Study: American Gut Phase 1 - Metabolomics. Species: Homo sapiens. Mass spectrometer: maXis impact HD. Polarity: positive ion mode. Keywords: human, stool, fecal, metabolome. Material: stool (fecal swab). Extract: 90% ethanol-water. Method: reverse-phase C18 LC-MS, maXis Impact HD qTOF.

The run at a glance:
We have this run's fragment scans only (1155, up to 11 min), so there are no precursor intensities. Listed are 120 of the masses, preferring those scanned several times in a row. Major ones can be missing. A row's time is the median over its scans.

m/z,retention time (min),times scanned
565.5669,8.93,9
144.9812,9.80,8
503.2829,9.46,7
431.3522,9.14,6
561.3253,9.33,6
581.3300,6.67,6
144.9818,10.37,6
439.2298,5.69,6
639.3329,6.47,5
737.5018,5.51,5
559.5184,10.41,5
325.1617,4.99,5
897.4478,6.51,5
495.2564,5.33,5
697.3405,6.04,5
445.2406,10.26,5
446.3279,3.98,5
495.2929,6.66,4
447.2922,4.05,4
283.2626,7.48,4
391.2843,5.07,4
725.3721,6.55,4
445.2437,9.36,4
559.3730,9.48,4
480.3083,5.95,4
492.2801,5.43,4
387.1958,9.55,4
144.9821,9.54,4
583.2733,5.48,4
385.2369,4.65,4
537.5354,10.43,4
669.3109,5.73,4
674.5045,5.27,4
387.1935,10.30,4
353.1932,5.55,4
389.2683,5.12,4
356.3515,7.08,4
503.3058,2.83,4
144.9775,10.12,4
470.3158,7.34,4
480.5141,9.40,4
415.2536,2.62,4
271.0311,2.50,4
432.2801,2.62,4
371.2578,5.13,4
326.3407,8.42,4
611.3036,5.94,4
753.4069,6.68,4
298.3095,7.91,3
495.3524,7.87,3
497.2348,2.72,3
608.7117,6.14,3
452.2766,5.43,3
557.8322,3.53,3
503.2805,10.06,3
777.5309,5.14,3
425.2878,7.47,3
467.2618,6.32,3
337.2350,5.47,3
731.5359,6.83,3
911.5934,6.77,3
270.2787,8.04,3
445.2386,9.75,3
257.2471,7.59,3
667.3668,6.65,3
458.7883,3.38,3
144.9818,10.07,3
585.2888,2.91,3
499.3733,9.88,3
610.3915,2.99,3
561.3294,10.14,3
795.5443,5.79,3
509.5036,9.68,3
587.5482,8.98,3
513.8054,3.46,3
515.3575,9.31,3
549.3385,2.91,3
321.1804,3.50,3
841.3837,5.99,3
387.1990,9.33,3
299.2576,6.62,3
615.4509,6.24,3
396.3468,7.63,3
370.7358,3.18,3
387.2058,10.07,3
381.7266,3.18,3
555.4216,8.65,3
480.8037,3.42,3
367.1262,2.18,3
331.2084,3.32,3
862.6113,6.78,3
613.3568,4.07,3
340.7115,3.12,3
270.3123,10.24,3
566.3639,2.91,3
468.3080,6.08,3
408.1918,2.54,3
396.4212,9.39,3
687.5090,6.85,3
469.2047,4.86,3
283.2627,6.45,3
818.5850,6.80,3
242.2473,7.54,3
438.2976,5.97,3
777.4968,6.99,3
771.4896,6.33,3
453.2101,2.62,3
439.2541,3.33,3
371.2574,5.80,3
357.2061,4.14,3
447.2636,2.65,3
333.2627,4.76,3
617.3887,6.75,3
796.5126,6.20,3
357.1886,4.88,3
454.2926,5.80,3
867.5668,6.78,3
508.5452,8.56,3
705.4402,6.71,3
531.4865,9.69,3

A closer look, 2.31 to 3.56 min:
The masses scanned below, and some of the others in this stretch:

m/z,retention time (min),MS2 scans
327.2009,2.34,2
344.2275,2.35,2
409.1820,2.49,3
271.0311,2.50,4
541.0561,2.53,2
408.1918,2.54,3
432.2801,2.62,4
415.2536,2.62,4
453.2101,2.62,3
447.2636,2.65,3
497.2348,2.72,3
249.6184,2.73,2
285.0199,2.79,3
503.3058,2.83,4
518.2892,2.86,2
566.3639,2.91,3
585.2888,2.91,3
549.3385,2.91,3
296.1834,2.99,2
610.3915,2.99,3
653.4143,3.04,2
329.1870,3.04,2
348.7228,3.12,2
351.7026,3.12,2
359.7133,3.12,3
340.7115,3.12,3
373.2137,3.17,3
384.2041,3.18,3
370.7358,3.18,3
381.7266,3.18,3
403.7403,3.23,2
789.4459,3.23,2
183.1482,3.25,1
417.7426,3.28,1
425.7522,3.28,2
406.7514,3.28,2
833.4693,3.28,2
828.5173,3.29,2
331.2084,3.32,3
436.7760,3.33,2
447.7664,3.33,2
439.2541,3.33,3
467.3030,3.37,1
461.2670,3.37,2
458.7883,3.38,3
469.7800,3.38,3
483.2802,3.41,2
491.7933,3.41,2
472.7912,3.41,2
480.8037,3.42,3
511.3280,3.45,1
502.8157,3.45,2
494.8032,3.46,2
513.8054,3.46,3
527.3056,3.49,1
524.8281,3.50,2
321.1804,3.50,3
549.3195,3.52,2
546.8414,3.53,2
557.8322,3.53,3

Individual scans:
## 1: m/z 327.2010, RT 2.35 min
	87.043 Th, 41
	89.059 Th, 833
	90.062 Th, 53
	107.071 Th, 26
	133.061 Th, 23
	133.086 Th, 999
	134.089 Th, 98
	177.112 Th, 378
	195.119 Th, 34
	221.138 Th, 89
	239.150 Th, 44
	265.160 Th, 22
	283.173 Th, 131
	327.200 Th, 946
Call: The ion is C14H31O8+. Estimated probability 1.00. Class: Organooxygen compounds.
Fragment ions: 327.200 = C14H31O8+ precursor; 283.173 = C12H27O7+ loss of C2H4O; 239.150 = C10H23O6+ loss of C4H8O2; 221.138 = C10H21O5+; 177.112 = C8H17O4+; 133.086 = C6H13O3+; 89.059 = C4H9O2+; 87.043 = C4H7O2+

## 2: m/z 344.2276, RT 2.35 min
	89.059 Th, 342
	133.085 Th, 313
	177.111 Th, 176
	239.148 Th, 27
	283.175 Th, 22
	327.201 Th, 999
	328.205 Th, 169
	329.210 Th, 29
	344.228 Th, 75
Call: [M+NH4]+ of C14H30O8: heptaethylene glycol, OCCOCCOCCOCCOCCOCCOCCO. Estimated probability 0.97. Class: Organooxygen compounds.
Chance of each structure for C14H30O8 [M+NH4]+: heptaethylene glycol, OCCOCCOCCOCCOCCOCCOCCO (0.97); none of these (0.03)
Fragment ions: 344.228 = C14H34NO8+ precursor; 327.201 = C14H31O8+ loss of NH3; 177.111 = C8H17O4+ (*CCOCCOCCOCCO); 133.085 = C6H13O3+ (*CCOCCOCCO); 89.059 = C4H9O2+ (*CCOCCO)

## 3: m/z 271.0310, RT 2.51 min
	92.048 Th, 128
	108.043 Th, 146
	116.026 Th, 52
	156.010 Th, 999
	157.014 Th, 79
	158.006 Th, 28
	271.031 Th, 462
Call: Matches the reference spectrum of sulfamethizole. Formula C9H10N4O2S2, ion [M+H]+, structure Cc1nnc(NS(=O)(=O)c2ccc(N)cc2)s1.
Fragment ions: 271.031 = C9H11N4O2S2+ precursor; 156.010 = C6H6NO2S+ (*S(=O)(=O)c1ccc(N)cc1); 108.043 = C4H4N4+•; 92.048 = C6H6N+ (*c1ccc(N)cc1)

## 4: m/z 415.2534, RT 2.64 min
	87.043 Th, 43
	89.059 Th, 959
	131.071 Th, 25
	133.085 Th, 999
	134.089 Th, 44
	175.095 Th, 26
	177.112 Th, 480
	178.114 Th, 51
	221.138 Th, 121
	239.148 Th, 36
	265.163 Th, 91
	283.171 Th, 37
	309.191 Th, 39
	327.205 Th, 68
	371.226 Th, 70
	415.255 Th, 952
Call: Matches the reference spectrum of Nonaethylene glycol. Formula C18H38O10, ion [M+H]+, structure OCCOCCOCCOCCOCCOCCOCCOCCOCCO. Compound class: Organic oxygen compounds / Organooxygen compounds.
Fragment ions: 415.255 = C18H39O10+ precursor; 371.226 = C16H35O9+ loss of C2H4O; 309.191 = C14H29O7+ (*CCOCCOCCOCCOCCOCCOCCO); 265.163 = C12H25O6+ (*CCOCCOCCOCCOCCOCCO); 239.148 = C10H23O6+ (*OCCOCCOCCOCCOCCO); 221.138 = C10H21O5+ (*CCOCCOCCOCCOCCO); 177.112 = C8H17O4+ (*CCOCCOCCOCCO); 133.085 = C6H13O3+ (*CCOCCOCCO); 131.071 = C6H11O3+; 89.059 = C4H9O2+ (*CCOCCO)

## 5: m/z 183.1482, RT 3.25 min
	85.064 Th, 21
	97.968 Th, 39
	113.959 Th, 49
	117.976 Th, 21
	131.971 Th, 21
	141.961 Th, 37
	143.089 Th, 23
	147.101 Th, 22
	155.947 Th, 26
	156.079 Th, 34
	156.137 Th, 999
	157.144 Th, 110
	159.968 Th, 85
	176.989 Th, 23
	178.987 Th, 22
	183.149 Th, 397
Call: C10H19N2O+; most likely C10H18N2O as [M+H]+. No structure assigned. Estimated probability 0.90.
Fragment ions: 183.149 = C10H19N2O+ precursor; 156.137 = C9H18NO+ loss of HCN

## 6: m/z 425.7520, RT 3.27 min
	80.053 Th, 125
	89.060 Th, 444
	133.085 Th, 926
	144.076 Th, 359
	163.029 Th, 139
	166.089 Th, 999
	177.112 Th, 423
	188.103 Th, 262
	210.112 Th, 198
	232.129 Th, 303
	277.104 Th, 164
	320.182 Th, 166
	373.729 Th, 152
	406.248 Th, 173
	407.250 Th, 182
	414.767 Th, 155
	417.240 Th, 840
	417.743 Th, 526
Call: Low-mass fragments fit 144.076 C5H10N3O2+, 89.060 C4H9O2+.

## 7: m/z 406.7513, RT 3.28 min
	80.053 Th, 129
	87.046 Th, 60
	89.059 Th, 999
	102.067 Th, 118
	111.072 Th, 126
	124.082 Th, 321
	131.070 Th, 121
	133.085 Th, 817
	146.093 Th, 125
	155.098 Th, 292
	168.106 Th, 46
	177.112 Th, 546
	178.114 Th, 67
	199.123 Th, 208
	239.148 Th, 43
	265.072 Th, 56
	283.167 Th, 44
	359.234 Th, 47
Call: Low-mass fragments fit 131.070 C6H11O3+, 89.059 C4H9O2+.

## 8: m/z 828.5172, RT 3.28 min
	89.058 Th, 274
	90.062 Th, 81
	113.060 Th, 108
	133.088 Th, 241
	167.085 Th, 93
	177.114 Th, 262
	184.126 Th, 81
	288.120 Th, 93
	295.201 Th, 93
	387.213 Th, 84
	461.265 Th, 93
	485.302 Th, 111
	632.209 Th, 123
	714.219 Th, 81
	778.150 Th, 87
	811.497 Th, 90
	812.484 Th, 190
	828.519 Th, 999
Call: Tentative composition C36H78NO19+. A better scan would help confirm this.

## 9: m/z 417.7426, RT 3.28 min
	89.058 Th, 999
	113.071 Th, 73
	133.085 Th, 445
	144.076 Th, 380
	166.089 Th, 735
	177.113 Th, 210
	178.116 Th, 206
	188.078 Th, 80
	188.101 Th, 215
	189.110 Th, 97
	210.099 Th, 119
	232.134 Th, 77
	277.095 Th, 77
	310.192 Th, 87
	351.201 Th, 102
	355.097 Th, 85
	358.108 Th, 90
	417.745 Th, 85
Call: Low-mass fragments fit 144.076 C5H10N3O2+, 113.071 C5H9N2O+.

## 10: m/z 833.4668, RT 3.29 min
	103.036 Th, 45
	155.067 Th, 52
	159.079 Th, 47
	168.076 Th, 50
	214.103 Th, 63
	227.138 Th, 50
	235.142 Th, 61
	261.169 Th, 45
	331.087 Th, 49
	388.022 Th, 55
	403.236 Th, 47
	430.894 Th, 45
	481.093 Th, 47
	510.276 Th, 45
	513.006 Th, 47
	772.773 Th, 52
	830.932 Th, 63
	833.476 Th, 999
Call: Tentative composition C36H74NaO19+. This ion alone may not settle the call.

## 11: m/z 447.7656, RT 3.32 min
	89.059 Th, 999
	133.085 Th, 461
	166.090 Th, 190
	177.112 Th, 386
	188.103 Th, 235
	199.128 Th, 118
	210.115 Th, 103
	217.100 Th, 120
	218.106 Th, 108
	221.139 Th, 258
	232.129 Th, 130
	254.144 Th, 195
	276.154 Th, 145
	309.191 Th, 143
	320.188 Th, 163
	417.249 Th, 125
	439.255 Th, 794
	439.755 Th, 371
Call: Low-mass fragments fit 89.059 C4H9O2+.

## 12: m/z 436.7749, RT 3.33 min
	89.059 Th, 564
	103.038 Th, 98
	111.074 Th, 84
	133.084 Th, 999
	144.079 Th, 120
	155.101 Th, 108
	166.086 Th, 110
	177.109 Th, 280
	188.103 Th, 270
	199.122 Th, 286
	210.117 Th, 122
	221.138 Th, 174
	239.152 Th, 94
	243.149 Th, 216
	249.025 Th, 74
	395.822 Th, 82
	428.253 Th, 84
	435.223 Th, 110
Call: Low-mass fragments fit 89.059 C4H9O2+.

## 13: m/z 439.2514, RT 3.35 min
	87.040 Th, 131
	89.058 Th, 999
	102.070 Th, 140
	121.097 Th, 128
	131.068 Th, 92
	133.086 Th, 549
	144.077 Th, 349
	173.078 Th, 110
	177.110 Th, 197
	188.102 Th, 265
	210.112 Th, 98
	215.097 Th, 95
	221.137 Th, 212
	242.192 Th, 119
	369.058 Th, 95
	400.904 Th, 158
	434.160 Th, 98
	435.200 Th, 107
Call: Tentative composition C20H39O10+. A better scan would help confirm this.

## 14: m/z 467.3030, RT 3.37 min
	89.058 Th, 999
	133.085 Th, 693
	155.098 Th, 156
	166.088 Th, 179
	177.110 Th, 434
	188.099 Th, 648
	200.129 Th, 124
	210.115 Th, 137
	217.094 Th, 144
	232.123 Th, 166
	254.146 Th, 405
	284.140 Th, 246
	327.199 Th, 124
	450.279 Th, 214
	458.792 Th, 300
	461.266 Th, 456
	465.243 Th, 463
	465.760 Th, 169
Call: Tentative composition C26H43O7+. A better scan would help confirm this. Much of the strong signal is not assigned to this ion.

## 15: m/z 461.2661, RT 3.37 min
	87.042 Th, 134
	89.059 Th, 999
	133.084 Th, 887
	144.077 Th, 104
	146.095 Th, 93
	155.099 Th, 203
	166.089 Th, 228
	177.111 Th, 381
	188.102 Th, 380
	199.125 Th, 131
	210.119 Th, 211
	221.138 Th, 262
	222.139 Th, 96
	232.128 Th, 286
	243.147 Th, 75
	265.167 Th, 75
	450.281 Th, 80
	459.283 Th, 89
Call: Low-mass fragments fit 89.059 C4H9O2+.

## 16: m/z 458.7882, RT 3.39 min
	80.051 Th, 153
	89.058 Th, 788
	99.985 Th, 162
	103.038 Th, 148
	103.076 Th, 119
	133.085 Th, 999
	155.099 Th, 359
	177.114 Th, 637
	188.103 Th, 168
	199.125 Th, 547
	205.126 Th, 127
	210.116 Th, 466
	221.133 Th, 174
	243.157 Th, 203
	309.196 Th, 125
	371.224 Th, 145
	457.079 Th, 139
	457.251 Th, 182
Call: Low-mass fragments fit 103.076 C5H11O2+, 103.038 C4H7O3+.

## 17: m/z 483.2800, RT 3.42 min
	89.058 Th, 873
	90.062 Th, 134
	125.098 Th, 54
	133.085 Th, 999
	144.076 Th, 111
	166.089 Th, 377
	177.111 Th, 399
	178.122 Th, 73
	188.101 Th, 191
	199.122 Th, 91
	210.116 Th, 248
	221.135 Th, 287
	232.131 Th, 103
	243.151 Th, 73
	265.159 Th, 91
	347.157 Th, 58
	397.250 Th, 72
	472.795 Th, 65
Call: Low-mass fragments fit 144.076 C5H10N3O2+.

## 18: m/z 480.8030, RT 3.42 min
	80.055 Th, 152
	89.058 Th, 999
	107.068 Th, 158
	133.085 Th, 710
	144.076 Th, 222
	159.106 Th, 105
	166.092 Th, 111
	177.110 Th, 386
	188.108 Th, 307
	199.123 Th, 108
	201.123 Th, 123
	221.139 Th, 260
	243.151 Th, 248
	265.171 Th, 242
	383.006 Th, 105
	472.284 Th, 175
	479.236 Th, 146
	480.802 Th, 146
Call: Unknown.

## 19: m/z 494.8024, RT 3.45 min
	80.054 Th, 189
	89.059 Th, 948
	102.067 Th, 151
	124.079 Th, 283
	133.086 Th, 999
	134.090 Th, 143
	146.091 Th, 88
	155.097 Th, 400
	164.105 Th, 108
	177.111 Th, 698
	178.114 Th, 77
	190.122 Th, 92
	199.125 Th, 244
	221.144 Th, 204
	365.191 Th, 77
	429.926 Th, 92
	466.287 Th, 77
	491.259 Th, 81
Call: Low-mass fragments fit 133.086 C6H13O3+, 89.059 C4H9O2+.

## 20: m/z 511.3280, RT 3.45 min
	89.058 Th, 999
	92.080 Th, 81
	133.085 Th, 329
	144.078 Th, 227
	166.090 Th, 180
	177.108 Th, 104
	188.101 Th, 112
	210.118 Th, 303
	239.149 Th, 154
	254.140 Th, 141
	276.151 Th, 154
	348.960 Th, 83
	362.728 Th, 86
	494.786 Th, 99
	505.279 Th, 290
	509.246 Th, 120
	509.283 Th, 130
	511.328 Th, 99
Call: Tentative composition C28H47O8+. A better scan would help confirm this.

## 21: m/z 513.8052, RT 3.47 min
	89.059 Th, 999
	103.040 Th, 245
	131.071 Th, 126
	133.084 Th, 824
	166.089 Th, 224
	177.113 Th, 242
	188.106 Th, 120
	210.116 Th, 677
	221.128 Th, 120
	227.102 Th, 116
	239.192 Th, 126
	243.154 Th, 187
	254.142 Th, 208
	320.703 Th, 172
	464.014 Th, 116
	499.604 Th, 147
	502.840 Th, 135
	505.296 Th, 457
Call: Low-mass fragments fit 131.071 C6H11O3+, 103.040 C4H7O3+, 89.059 C4H9O2+.

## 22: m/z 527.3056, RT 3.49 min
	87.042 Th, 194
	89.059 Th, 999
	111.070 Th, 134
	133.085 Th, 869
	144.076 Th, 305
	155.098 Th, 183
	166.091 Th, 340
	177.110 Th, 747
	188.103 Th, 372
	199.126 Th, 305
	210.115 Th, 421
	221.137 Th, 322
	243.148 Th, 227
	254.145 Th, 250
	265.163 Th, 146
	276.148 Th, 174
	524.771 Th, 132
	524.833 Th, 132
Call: Tentative composition C24H47O12+. A better scan would help confirm this.

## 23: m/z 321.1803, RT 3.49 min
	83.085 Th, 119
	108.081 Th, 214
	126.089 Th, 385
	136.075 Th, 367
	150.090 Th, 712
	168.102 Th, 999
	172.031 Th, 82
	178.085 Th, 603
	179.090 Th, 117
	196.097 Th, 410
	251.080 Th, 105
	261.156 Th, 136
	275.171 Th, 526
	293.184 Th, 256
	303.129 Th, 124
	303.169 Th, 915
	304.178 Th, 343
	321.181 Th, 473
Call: C17H25N2O4+; most likely C17H24N2O4 as [M+H]+. No structure assigned. Estimated probability 0.89.
Fragment ions: 321.181 = C17H25N2O4+ precursor; 304.178 = C17H24N2O3+•; 303.169 = C17H23N2O3+ loss of H2O; 293.184 = C16H25N2O3+ loss of CO; 196.097 = C10H14NO3+; 168.102 = C9H14NO2+; 150.090 = C9H12NO+; 136.075 = C8H10NO+; 108.081 = C7H10N+; 83.085 = C6H11+

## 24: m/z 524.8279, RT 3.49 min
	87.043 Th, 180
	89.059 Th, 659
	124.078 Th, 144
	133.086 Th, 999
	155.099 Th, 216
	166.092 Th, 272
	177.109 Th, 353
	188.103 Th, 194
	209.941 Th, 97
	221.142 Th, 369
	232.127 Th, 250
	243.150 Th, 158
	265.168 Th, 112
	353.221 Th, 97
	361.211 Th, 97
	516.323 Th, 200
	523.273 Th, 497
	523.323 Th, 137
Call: Low-mass fragments fit 133.086 C6H13O3+, 89.059 C4H9O2+, 87.043 C4H7O2+.

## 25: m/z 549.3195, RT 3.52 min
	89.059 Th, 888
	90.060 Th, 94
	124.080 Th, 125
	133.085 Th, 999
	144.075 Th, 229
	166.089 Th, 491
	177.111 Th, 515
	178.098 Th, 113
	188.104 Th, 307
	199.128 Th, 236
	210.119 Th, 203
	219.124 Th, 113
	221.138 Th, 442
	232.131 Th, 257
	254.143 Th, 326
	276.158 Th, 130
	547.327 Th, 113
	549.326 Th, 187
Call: Low-mass fragments fit 89.059 C4H9O2+.

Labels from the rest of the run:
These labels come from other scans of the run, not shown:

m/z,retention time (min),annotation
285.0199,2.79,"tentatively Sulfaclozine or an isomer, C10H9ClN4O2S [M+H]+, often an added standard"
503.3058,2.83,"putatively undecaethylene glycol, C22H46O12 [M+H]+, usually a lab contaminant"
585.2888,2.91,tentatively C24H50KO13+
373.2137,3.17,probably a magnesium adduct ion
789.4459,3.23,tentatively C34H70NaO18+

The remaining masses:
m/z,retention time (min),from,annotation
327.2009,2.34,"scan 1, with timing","probably [M+H]+ of the molecule that gives 344.2275 (heptaethylene glycol), usually a lab contaminant"
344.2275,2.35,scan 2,"heptaethylene glycol, C14H30O8 [M+NH4]+, usually a lab contaminant"
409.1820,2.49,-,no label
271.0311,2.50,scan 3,"putatively sulfamethizole, C9H10N4O2S2 [M+H]+, often an added standard"
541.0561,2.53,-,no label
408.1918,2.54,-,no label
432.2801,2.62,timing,"probably [M+NH4]+ of the molecule that gives 415.2536 (putatively Nonaethylene glycol), usually a lab contaminant"
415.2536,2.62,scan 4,"putatively Nonaethylene glycol, C18H38O10 [M+H]+, usually a lab contaminant"
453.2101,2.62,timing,"probably [M+K]+ of the molecule that gives 415.2536 (putatively Nonaethylene glycol), usually a lab contaminant"
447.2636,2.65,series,"probably a PEG-type polymer or detergent, in a series 44.026 Da apart in neutral mass"
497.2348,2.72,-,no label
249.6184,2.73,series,"probably a PEG-type polymer or detergent, in a series 44.026 Da apart in neutral mass"
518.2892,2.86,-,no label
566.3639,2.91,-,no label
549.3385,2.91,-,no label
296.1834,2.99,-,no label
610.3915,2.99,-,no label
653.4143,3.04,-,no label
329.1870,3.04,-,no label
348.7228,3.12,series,"probably a PEG-type polymer or detergent, in a series 44.026 Da apart in neutral mass"
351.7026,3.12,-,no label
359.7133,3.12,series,"probably a PEG-type polymer or detergent, in a series 44.026 Da apart in neutral mass"
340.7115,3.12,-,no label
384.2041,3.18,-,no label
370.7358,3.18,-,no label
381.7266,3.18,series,"probably a PEG-type polymer or detergent, in a series 44.026 Da apart in neutral mass"
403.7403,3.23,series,"probably a PEG-type polymer or detergent, in a series 44.026 Da apart in neutral mass"
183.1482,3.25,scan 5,probably C10H18N2O [M+H]+
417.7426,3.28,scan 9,no label
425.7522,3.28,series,"probably a PEG-type polymer or detergent, in a series 44.026 Da apart in neutral mass"
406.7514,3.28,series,"probably a PEG-type polymer or detergent, in a series 44.026 Da apart in neutral mass"
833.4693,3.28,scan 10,tentatively C36H74NaO19+
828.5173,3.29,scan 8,tentatively C36H78NO19+
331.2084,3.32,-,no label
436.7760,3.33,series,"probably a PEG-type polymer or detergent, in a series 44.026 Da apart in neutral mass"
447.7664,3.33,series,"probably a PEG-type polymer or detergent, in a series 44.026 Da apart in neutral mass"
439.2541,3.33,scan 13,"tentatively C20H39O10+, in a PEG-type series, so probably a contaminant"
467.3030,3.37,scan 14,tentatively C26H43O7+ (the spectrum may be mixed)
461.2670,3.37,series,"probably a PEG-type polymer or detergent, in a series 44.026 Da apart in neutral mass"
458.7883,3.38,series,"probably a PEG-type polymer or detergent, in a series 44.026 Da apart in neutral mass"
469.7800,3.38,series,"probably a PEG-type polymer or detergent, in a series 44.026 Da apart in neutral mass"
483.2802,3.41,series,"probably a PEG-type polymer or detergent, in a series 44.026 Da apart in neutral mass"
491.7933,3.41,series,"probably a PEG-type polymer or detergent, in a series 44.026 Da apart in neutral mass"
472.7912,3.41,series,"probably a PEG-type polymer or detergent, in a series 44.026 Da apart in neutral mass"
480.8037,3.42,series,"probably a PEG-type polymer or detergent, in a series 44.026 Da apart in neutral mass"
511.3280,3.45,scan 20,tentatively C28H47O8+
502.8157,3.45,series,"probably a PEG-type polymer or detergent, in a series 44.026 Da apart in neutral mass"
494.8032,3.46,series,"probably a PEG-type polymer or detergent, in a series 44.026 Da apart in neutral mass"
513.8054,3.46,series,"probably a PEG-type polymer or detergent, in a series 44.026 Da apart in neutral mass"
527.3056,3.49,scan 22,"tentatively C24H47O12+, in a PEG-type series, so probably a contaminant"
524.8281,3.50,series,"probably a PEG-type polymer or detergent, in a series 44.026 Da apart in neutral mass"
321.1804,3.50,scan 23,probably C17H24N2O4 [M+H]+
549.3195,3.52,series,"probably a PEG-type polymer or detergent, in a series 44.026 Da apart in neutral mass"
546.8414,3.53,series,"probably a PEG-type polymer or detergent, in a series 44.026 Da apart in neutral mass"
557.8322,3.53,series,"probably a PEG-type polymer or detergent, in a series 44.026 Da apart in neutral mass"

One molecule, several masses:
- At 2.35 min, 2 masses probably come from one molecule, heptaethylene glycol (C14H30O8), usually a lab contaminant: 344.2275 [M+NH4]+ and 327.2009 [M+H]+.
- At 2.62 min, 3 masses probably come from one molecule, putatively Nonaethylene glycol (C18H38O10), usually a lab contaminant: 415.2536 [M+H]+, 432.2801 [M+NH4]+ and 453.2101 [M+K]+.